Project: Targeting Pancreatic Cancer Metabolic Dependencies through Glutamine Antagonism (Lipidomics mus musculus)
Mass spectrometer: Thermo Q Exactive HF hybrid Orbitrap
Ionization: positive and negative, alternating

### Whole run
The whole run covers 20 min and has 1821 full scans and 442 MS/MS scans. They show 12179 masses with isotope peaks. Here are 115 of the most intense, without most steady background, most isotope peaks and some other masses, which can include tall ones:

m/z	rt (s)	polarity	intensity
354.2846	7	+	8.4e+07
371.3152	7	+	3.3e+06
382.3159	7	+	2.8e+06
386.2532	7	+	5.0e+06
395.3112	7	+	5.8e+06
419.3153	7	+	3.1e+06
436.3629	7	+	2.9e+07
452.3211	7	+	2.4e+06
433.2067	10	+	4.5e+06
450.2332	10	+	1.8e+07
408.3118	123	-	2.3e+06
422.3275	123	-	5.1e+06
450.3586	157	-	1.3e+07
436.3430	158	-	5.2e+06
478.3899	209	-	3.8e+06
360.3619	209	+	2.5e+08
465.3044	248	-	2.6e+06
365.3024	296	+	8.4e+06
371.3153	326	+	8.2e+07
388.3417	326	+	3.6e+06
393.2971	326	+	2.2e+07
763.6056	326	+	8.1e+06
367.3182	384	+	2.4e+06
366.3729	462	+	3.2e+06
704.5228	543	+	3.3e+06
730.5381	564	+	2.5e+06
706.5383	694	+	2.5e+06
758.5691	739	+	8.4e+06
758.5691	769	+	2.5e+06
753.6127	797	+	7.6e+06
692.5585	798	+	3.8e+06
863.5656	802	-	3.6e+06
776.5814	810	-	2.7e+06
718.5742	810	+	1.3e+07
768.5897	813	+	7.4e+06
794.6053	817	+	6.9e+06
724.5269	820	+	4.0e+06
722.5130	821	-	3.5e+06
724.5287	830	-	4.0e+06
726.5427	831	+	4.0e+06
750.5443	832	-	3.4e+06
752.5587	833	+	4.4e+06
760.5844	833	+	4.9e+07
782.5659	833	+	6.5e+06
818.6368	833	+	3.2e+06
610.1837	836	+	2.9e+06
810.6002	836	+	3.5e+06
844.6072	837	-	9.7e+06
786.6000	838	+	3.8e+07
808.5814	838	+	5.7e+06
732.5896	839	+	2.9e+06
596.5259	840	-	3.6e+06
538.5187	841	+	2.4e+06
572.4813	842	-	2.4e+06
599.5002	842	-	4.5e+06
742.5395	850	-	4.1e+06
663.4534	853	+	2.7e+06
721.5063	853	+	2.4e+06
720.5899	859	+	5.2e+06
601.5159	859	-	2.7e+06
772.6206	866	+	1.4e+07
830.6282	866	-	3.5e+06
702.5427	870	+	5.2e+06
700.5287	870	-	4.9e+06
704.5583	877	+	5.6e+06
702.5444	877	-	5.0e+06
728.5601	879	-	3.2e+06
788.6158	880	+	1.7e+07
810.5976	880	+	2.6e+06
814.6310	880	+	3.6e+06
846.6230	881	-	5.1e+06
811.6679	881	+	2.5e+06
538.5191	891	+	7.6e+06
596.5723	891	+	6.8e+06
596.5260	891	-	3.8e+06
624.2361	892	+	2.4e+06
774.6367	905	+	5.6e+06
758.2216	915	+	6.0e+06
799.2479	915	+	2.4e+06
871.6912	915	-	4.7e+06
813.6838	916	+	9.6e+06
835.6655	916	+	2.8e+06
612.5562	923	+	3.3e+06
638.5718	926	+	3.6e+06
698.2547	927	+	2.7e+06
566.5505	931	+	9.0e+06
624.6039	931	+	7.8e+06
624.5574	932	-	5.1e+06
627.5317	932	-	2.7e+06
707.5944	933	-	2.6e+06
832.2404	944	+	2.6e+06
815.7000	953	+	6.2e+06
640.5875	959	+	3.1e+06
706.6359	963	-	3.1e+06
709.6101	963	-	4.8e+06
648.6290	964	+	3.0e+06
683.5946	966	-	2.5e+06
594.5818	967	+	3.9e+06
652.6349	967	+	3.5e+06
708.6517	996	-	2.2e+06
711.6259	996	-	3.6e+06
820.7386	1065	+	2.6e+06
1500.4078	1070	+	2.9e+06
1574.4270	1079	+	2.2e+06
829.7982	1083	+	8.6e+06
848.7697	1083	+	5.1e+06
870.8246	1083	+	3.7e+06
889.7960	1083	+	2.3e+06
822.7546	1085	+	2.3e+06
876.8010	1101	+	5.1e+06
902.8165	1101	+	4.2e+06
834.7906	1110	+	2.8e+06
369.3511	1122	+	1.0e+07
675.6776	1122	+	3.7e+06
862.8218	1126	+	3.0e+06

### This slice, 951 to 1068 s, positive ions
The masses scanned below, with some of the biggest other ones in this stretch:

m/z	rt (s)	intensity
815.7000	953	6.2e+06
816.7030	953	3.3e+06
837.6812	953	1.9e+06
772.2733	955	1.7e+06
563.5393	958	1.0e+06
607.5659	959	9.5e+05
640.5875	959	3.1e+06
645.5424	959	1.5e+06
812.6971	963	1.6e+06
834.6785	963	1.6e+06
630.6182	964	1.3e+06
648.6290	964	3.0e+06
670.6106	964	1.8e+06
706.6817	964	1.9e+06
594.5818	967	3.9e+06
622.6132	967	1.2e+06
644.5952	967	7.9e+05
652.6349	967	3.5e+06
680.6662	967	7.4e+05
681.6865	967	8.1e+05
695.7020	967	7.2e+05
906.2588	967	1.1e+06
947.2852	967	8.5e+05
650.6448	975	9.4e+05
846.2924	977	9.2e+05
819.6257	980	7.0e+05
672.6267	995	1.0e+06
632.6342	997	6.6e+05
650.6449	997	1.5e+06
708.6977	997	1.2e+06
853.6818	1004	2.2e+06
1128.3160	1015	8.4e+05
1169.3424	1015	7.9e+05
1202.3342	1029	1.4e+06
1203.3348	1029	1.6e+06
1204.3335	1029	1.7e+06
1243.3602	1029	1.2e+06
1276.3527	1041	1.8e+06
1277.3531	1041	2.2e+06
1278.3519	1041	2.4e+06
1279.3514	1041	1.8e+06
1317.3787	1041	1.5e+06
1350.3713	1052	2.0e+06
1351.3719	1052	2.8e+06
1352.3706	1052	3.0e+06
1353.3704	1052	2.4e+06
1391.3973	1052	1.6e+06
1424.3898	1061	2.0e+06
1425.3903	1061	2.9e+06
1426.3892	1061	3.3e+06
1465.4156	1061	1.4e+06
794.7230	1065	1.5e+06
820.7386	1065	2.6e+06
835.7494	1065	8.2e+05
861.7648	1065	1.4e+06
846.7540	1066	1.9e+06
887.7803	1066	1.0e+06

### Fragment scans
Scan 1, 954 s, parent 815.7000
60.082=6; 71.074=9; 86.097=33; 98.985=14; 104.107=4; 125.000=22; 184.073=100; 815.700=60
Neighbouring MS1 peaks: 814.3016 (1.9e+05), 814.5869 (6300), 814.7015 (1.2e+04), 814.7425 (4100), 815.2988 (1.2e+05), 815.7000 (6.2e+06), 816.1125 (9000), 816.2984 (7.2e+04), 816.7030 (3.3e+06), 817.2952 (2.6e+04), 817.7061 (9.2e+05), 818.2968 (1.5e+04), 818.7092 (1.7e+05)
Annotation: Fragments are those of a sphingomyelin. Mass fits SM 42:1;O2, C47H95N2O6P, as [M+H]+. Sum composition; the individual chains are not resolved.
Peak formulas, by exact mass: 815.700 = C47H96N2O6P+ (precursor) | 184.073 = C5H15NO4P+ | 125.000 = C2H6O4P+ | 104.107 = C5H14NO+ | 98.985 = H4O4P+ | 86.097 = C5H12N+ | 60.082 = C3H10N+

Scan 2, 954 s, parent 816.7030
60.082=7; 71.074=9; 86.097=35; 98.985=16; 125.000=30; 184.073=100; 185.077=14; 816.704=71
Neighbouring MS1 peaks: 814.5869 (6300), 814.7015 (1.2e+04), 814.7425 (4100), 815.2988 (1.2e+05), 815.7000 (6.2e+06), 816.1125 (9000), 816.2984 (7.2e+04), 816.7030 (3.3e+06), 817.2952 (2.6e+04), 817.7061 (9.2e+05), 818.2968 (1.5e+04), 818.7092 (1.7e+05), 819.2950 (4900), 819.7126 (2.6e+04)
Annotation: Likely the lipid SM 42:1;O2 (C47H95N2O6P, [M+H]+). What was isolated is the M+1 isotope of that ion. Confidence 0.85.

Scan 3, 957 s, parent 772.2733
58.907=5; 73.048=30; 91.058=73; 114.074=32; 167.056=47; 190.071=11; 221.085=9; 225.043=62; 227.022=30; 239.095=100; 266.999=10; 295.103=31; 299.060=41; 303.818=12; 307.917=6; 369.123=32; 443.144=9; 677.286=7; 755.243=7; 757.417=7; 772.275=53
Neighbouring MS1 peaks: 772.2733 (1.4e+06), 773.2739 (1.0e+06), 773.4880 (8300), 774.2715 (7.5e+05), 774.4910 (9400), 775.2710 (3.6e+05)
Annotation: Likely siloxane background ion. Confidence 0.95.

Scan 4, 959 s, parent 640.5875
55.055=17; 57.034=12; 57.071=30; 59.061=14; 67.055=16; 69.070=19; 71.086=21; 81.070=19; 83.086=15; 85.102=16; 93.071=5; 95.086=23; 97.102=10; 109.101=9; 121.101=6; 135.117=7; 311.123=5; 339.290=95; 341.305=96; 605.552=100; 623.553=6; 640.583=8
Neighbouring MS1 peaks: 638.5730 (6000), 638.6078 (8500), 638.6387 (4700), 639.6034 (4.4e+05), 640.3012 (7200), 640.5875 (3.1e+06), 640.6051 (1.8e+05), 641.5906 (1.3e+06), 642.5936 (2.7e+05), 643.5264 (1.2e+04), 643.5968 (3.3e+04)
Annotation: The fragments point to diacylglycerol: DG 18:0_18:1, C39H74O5, [M+NH4]+.
Peak formulas, by exact mass: 640.583 = C39H78NO5+ (precursor) | 605.552 = C39H73O4+ loss of H2O + NH3 | 135.117 = C10H15+ | 121.101 = C9H13+ | 109.101 = C8H13+ | 97.102 = C7H13+ | 95.086 = C7H11+ | 93.071 = C7H9+ | 85.102 = C6H13+ | 83.086 = C6H11+ | 81.070 = C6H9+ | 71.086 = C5H11+ | 69.070 = C5H9+ | 67.055 = C5H7+ | 57.071 = C4H9+ | 57.034 = C3H5O+ | 55.055 = C4H7+

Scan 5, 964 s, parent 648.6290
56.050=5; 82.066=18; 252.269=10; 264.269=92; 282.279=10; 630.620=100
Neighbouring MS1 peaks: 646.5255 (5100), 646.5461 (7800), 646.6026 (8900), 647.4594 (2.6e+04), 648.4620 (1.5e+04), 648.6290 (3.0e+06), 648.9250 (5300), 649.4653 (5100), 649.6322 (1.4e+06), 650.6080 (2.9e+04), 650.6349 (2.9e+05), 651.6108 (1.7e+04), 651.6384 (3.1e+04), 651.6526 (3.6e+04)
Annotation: Lipid: Cer 18:1;O2/24:1 (C42H81NO3, [M+H]+). Double-bond positions are not determined.
Peak formulas, by exact mass: 630.620 = C42H80NO2+ loss of H2O | 82.066 = C5H8N+ | 56.050 = C3H6N+

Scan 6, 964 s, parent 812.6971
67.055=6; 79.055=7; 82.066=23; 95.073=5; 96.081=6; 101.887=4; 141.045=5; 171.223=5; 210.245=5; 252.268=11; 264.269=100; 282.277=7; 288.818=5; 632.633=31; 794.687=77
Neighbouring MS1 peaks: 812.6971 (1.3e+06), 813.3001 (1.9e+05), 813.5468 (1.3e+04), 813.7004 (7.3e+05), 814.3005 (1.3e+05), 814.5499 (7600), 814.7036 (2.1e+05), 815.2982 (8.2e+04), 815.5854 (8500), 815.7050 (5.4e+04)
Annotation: Level 3: HexCer 18:1;O2/24:0 | C48H93NO8 | [M+H]+.
Peak formulas, by exact mass: 96.081 = C6H10N+ | 82.066 = C5H8N+ | 79.055 = C6H7+ | 67.055 = C5H7+

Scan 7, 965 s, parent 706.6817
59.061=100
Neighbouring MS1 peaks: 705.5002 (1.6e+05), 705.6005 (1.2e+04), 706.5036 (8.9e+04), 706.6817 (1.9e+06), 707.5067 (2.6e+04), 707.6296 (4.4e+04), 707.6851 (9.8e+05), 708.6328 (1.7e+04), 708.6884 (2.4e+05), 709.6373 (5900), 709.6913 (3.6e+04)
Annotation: Ranked ion formulas (unconfirmed): C44H88N3O3+, score 0.10. Low-mass fragments fit 59.061 C2H7N2+.

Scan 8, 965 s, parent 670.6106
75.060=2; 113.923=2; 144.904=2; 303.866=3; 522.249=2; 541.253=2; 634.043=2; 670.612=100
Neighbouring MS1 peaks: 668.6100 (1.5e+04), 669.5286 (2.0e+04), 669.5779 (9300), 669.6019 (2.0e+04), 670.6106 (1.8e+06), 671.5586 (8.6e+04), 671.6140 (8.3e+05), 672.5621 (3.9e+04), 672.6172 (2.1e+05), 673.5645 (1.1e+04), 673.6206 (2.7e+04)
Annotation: Comes out with scan 5, and together they fit one molecule, C42H81NO3, as [M+H]+ there and [M+Na]+ here. The ion is then C42H81NNaO3+.

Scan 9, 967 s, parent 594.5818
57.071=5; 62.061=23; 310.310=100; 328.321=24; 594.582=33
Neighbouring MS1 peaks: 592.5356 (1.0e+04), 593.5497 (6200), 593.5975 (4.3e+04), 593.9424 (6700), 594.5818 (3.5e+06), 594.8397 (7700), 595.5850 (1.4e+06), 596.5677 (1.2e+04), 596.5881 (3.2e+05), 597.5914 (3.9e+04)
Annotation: The ion is C38H76NO3+. This scan alone may not settle the call.

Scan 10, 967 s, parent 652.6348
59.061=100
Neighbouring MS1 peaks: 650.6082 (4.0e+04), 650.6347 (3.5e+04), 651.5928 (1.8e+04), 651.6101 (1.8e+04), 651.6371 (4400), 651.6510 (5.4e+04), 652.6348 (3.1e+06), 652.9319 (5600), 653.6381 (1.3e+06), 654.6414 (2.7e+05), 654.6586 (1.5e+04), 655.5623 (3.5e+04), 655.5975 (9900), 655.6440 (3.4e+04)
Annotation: Ranked ion formulas (unconfirmed): C40H82N3O3+, score 0.25. Low-mass fragments fit 59.061 C2H7N2+.

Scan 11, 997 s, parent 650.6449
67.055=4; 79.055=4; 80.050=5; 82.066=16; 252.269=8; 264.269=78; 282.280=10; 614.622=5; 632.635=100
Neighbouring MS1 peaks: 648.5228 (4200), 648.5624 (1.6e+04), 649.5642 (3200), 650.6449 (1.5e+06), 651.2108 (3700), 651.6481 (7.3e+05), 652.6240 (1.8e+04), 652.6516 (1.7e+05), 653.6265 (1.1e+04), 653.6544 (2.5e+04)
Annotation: [M+H]+ of Cer 18:1;O2/24:0, C42H83NO3 (rule-based lipid annotation).
Peak formulas, by exact mass: 282.280 = C18H36NO+ | 82.066 = C5H8N+ | 80.050 = C5H6N+ | 79.055 = C6H7+ | 67.055 = C5H7+

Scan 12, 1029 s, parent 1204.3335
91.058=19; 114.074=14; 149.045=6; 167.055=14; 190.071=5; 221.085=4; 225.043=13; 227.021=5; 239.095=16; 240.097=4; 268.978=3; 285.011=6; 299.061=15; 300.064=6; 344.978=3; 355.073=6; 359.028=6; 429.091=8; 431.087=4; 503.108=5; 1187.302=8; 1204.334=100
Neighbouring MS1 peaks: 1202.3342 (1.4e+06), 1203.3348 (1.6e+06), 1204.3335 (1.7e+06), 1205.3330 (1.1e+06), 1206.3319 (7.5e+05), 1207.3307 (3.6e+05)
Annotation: Likely siloxane background ion. Confidence 0.95.

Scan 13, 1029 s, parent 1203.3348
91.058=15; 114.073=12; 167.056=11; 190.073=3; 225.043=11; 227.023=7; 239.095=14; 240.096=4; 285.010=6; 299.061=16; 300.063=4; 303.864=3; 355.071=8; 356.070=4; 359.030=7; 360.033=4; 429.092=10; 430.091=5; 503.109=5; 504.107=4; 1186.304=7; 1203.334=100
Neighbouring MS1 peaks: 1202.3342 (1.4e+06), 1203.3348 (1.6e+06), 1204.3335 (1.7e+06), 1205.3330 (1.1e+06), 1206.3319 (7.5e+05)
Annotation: Likely siloxane background ion. Confidence 0.95.

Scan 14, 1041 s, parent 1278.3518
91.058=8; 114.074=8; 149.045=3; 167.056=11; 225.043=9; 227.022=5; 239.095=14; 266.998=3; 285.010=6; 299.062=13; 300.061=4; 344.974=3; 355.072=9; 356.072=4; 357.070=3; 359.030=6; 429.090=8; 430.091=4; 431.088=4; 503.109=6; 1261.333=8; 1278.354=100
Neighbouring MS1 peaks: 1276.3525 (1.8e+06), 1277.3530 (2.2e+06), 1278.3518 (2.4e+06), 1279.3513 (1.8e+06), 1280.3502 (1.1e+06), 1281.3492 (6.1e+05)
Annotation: Likely siloxane background ion. Confidence 0.95.

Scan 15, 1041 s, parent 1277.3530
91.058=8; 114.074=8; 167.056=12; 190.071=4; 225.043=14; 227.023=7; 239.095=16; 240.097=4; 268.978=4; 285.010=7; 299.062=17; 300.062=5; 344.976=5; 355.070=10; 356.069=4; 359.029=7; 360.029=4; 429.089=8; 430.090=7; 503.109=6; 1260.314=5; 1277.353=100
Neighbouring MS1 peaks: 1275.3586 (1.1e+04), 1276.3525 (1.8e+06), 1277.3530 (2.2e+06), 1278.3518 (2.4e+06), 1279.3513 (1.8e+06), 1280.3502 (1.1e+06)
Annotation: Likely siloxane background ion. Confidence 0.95.

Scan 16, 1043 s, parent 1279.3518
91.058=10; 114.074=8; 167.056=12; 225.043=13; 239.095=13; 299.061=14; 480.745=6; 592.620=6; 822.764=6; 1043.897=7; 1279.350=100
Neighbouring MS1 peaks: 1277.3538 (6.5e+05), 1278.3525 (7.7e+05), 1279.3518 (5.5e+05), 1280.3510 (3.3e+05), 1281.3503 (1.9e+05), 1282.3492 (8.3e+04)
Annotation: Likely siloxane background ion. This scan alone may not settle the call. Confidence 0.93.

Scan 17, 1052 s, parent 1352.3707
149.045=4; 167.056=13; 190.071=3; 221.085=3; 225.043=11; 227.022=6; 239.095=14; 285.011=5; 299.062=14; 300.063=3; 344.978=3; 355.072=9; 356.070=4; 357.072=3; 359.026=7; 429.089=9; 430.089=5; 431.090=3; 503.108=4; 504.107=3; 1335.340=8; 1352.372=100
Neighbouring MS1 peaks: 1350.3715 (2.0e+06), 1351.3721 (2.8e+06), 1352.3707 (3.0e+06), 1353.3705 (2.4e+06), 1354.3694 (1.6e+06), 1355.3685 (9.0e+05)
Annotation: Likely siloxane background ion. Confidence 0.95.

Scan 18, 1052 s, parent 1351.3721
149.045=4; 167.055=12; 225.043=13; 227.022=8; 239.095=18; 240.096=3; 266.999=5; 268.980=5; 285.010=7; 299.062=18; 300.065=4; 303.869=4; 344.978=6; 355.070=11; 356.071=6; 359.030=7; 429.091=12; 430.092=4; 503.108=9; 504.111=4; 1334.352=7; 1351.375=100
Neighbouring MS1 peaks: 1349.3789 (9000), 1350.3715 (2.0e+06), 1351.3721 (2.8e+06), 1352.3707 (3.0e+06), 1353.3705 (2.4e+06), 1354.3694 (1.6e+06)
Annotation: Likely siloxane background ion. Confidence 0.95.

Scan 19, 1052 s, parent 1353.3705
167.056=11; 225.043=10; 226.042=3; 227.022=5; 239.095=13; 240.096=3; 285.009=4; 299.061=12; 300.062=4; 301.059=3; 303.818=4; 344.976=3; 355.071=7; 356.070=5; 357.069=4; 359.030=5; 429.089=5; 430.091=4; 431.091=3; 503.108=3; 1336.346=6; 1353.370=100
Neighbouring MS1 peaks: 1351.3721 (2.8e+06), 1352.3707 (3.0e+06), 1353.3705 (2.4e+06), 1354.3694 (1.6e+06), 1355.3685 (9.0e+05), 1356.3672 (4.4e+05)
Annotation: Likely siloxane background ion. Confidence 0.95.

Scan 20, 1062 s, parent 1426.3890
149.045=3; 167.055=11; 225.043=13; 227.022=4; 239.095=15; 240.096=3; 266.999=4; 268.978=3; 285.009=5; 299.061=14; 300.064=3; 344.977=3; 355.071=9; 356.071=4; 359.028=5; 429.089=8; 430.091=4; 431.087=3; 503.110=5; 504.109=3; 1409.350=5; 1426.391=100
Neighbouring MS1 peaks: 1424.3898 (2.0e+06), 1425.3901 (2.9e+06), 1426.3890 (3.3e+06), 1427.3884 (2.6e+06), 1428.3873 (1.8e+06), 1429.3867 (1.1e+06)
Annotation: Likely siloxane background ion. Confidence 0.95.

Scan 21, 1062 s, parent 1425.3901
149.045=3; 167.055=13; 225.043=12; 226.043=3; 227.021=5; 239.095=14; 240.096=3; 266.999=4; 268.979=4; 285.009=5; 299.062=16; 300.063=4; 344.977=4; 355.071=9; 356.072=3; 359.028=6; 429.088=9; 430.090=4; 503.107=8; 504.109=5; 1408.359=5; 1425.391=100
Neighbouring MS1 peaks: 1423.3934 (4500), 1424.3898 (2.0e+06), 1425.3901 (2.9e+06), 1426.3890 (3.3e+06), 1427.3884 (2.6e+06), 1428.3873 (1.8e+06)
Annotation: Likely siloxane background ion. Confidence 0.95.

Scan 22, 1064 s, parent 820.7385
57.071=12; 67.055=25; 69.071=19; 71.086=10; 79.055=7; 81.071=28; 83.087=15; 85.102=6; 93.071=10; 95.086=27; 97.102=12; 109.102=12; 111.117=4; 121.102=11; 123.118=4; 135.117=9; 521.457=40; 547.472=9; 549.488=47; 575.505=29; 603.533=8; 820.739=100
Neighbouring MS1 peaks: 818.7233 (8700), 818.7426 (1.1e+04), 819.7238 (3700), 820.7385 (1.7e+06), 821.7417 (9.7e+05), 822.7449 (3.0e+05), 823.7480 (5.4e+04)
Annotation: [M+NH4]+ of TG 48:2, C51H94O6 (rule-based lipid annotation). Only the total of carbons and double bonds is known.
Peak formulas, by exact mass: 820.739 = C51H98NO6+ (precursor) | 135.117 = C10H15+ | 123.118 = C9H15+ | 121.102 = C9H13+ | 111.117 = C8H15+ | 109.102 = C8H13+ | 97.102 = C7H13+ | 95.086 = C7H11+ | 93.071 = C7H9+ | 85.102 = C6H13+ | 83.087 = C6H11+ | 81.071 = C6H9+ | 79.055 = C6H7+ | 71.086 = C5H11+ | 69.071 = C5H9+ | 67.055 = C5H7+ | 57.071 = C4H9+

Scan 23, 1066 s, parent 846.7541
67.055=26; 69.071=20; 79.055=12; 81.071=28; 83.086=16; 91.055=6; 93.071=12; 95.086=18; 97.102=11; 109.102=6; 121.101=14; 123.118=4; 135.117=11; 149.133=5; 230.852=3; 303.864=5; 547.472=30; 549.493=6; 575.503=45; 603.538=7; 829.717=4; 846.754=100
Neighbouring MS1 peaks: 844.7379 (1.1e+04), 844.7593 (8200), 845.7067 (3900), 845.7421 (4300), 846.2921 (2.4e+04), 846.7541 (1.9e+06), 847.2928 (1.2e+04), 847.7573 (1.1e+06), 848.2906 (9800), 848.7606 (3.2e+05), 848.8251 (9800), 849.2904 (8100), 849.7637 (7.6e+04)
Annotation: Level 3: TG 50:3 | C53H96O6 | [M+NH4]+.
Peak formulas, by exact mass: 846.754 = C53H100NO6+ (precursor) | 603.538 = C39H71O4+ | 149.133 = C11H17+ | 135.117 = C10H15+ | 123.118 = C9H15+ | 121.101 = C9H13+ | 109.102 = C8H13+ | 97.102 = C7H13+ | 95.086 = C7H11+ | 93.071 = C7H9+ | 91.055 = C7H7+ | 83.086 = C6H11+ | 81.071 = C6H9+ | 79.055 = C6H7+ | 69.071 = C5H9+ | 67.055 = C5H7+

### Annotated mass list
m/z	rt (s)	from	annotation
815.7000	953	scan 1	SM 42:1;O2, C47H95N2O6P [M+H]+
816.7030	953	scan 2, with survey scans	probably an isotope peak of 815.7000
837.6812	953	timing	probably [M+Na]+ of the molecule that gives 815.7000 (SM 42:1;O2)
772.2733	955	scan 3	probably a siloxane background ion
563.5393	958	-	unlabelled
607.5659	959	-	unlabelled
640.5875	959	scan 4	DG 18:0_18:1, C39H74O5 [M+NH4]+
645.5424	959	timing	probably [M+Na]+ of the molecule that gives 640.5875 (DG 18:0_18:1)
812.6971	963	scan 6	HexCer 18:1;O2/24:0, C48H93NO8 [M+H]+
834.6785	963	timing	probably [M+Na]+ of the molecule that gives 812.6971 (HexCer 18:1;O2/24:0)
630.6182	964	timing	probably [M+H-H2O]+ of the molecule that gives 648.6290 (Cer 18:1;O2/24:1)
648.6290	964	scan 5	Cer 18:1;O2/24:1, C42H81NO3 [M+H]+
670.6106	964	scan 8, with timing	probably [M+Na]+ of the molecule that gives 648.6290 (Cer 18:1;O2/24:1)
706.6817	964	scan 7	unlabelled
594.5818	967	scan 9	probably C38H76NO3+
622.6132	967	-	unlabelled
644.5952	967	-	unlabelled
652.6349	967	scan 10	unlabelled
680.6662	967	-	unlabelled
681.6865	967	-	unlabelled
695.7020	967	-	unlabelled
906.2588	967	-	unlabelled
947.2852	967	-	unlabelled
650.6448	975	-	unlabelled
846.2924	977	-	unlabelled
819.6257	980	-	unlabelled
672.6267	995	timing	probably [M+Na]+ of the molecule that gives 650.6449 (Cer 18:1;O2/24:0)
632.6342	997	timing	probably [M+H-H2O]+ of the molecule that gives 650.6449 (Cer 18:1;O2/24:0)
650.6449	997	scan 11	Cer 18:1;O2/24:0, C42H83NO3 [M+H]+
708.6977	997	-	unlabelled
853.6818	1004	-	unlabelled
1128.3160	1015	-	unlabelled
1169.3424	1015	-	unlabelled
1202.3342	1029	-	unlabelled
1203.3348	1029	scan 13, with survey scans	probably an isotope peak of 1202.3342
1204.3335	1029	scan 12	probably a siloxane background ion
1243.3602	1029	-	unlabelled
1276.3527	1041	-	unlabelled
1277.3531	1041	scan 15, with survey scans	probably an isotope peak of 1276.3527
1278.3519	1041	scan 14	probably a siloxane background ion
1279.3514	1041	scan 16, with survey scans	probably an isotope peak of 1278.3519
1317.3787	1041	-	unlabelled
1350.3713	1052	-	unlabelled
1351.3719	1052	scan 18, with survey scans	probably an isotope peak of 1350.3713
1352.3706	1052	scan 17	probably a siloxane background ion
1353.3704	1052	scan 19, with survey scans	probably an isotope peak of 1352.3706
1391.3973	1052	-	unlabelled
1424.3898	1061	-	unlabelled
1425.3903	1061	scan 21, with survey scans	probably an isotope peak of 1424.3898
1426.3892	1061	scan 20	probably a siloxane background ion
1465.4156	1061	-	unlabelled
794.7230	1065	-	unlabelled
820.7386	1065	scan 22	TG 48:2, C51H94O6 [M+NH4]+
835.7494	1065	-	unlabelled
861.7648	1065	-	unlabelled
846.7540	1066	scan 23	TG 50:3, C53H96O6 [M+NH4]+
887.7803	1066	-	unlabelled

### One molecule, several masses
- At 953 s, 2 masses probably come from one molecule, SM 42:1;O2 (C47H95N2O6P): 815.7000 [M+H]+ and 837.6812 [M+Na]+.
- At 959 s, 2 masses probably come from one molecule, DG 18:0_18:1 (C39H74O5): 640.5875 [M+NH4]+ and 645.5424 [M+Na]+.
- At 963 s, 2 masses probably come from one molecule, HexCer 18:1;O2/24:0 (C48H93NO8): 812.6971 [M+H]+ and 834.6785 [M+Na]+.
- At 964 s, 3 masses probably come from one molecule, Cer 18:1;O2/24:1 (C42H81NO3): 648.6290 [M+H]+, 670.6106 [M+Na]+ and 630.6182 [M+H-H2O]+.
- At 997 s, 3 masses probably come from one molecule, Cer 18:1;O2/24:0 (C42H83NO3): 650.6449 [M+H]+, 672.6267 [M+Na]+ and 632.6342 [M+H-H2O]+.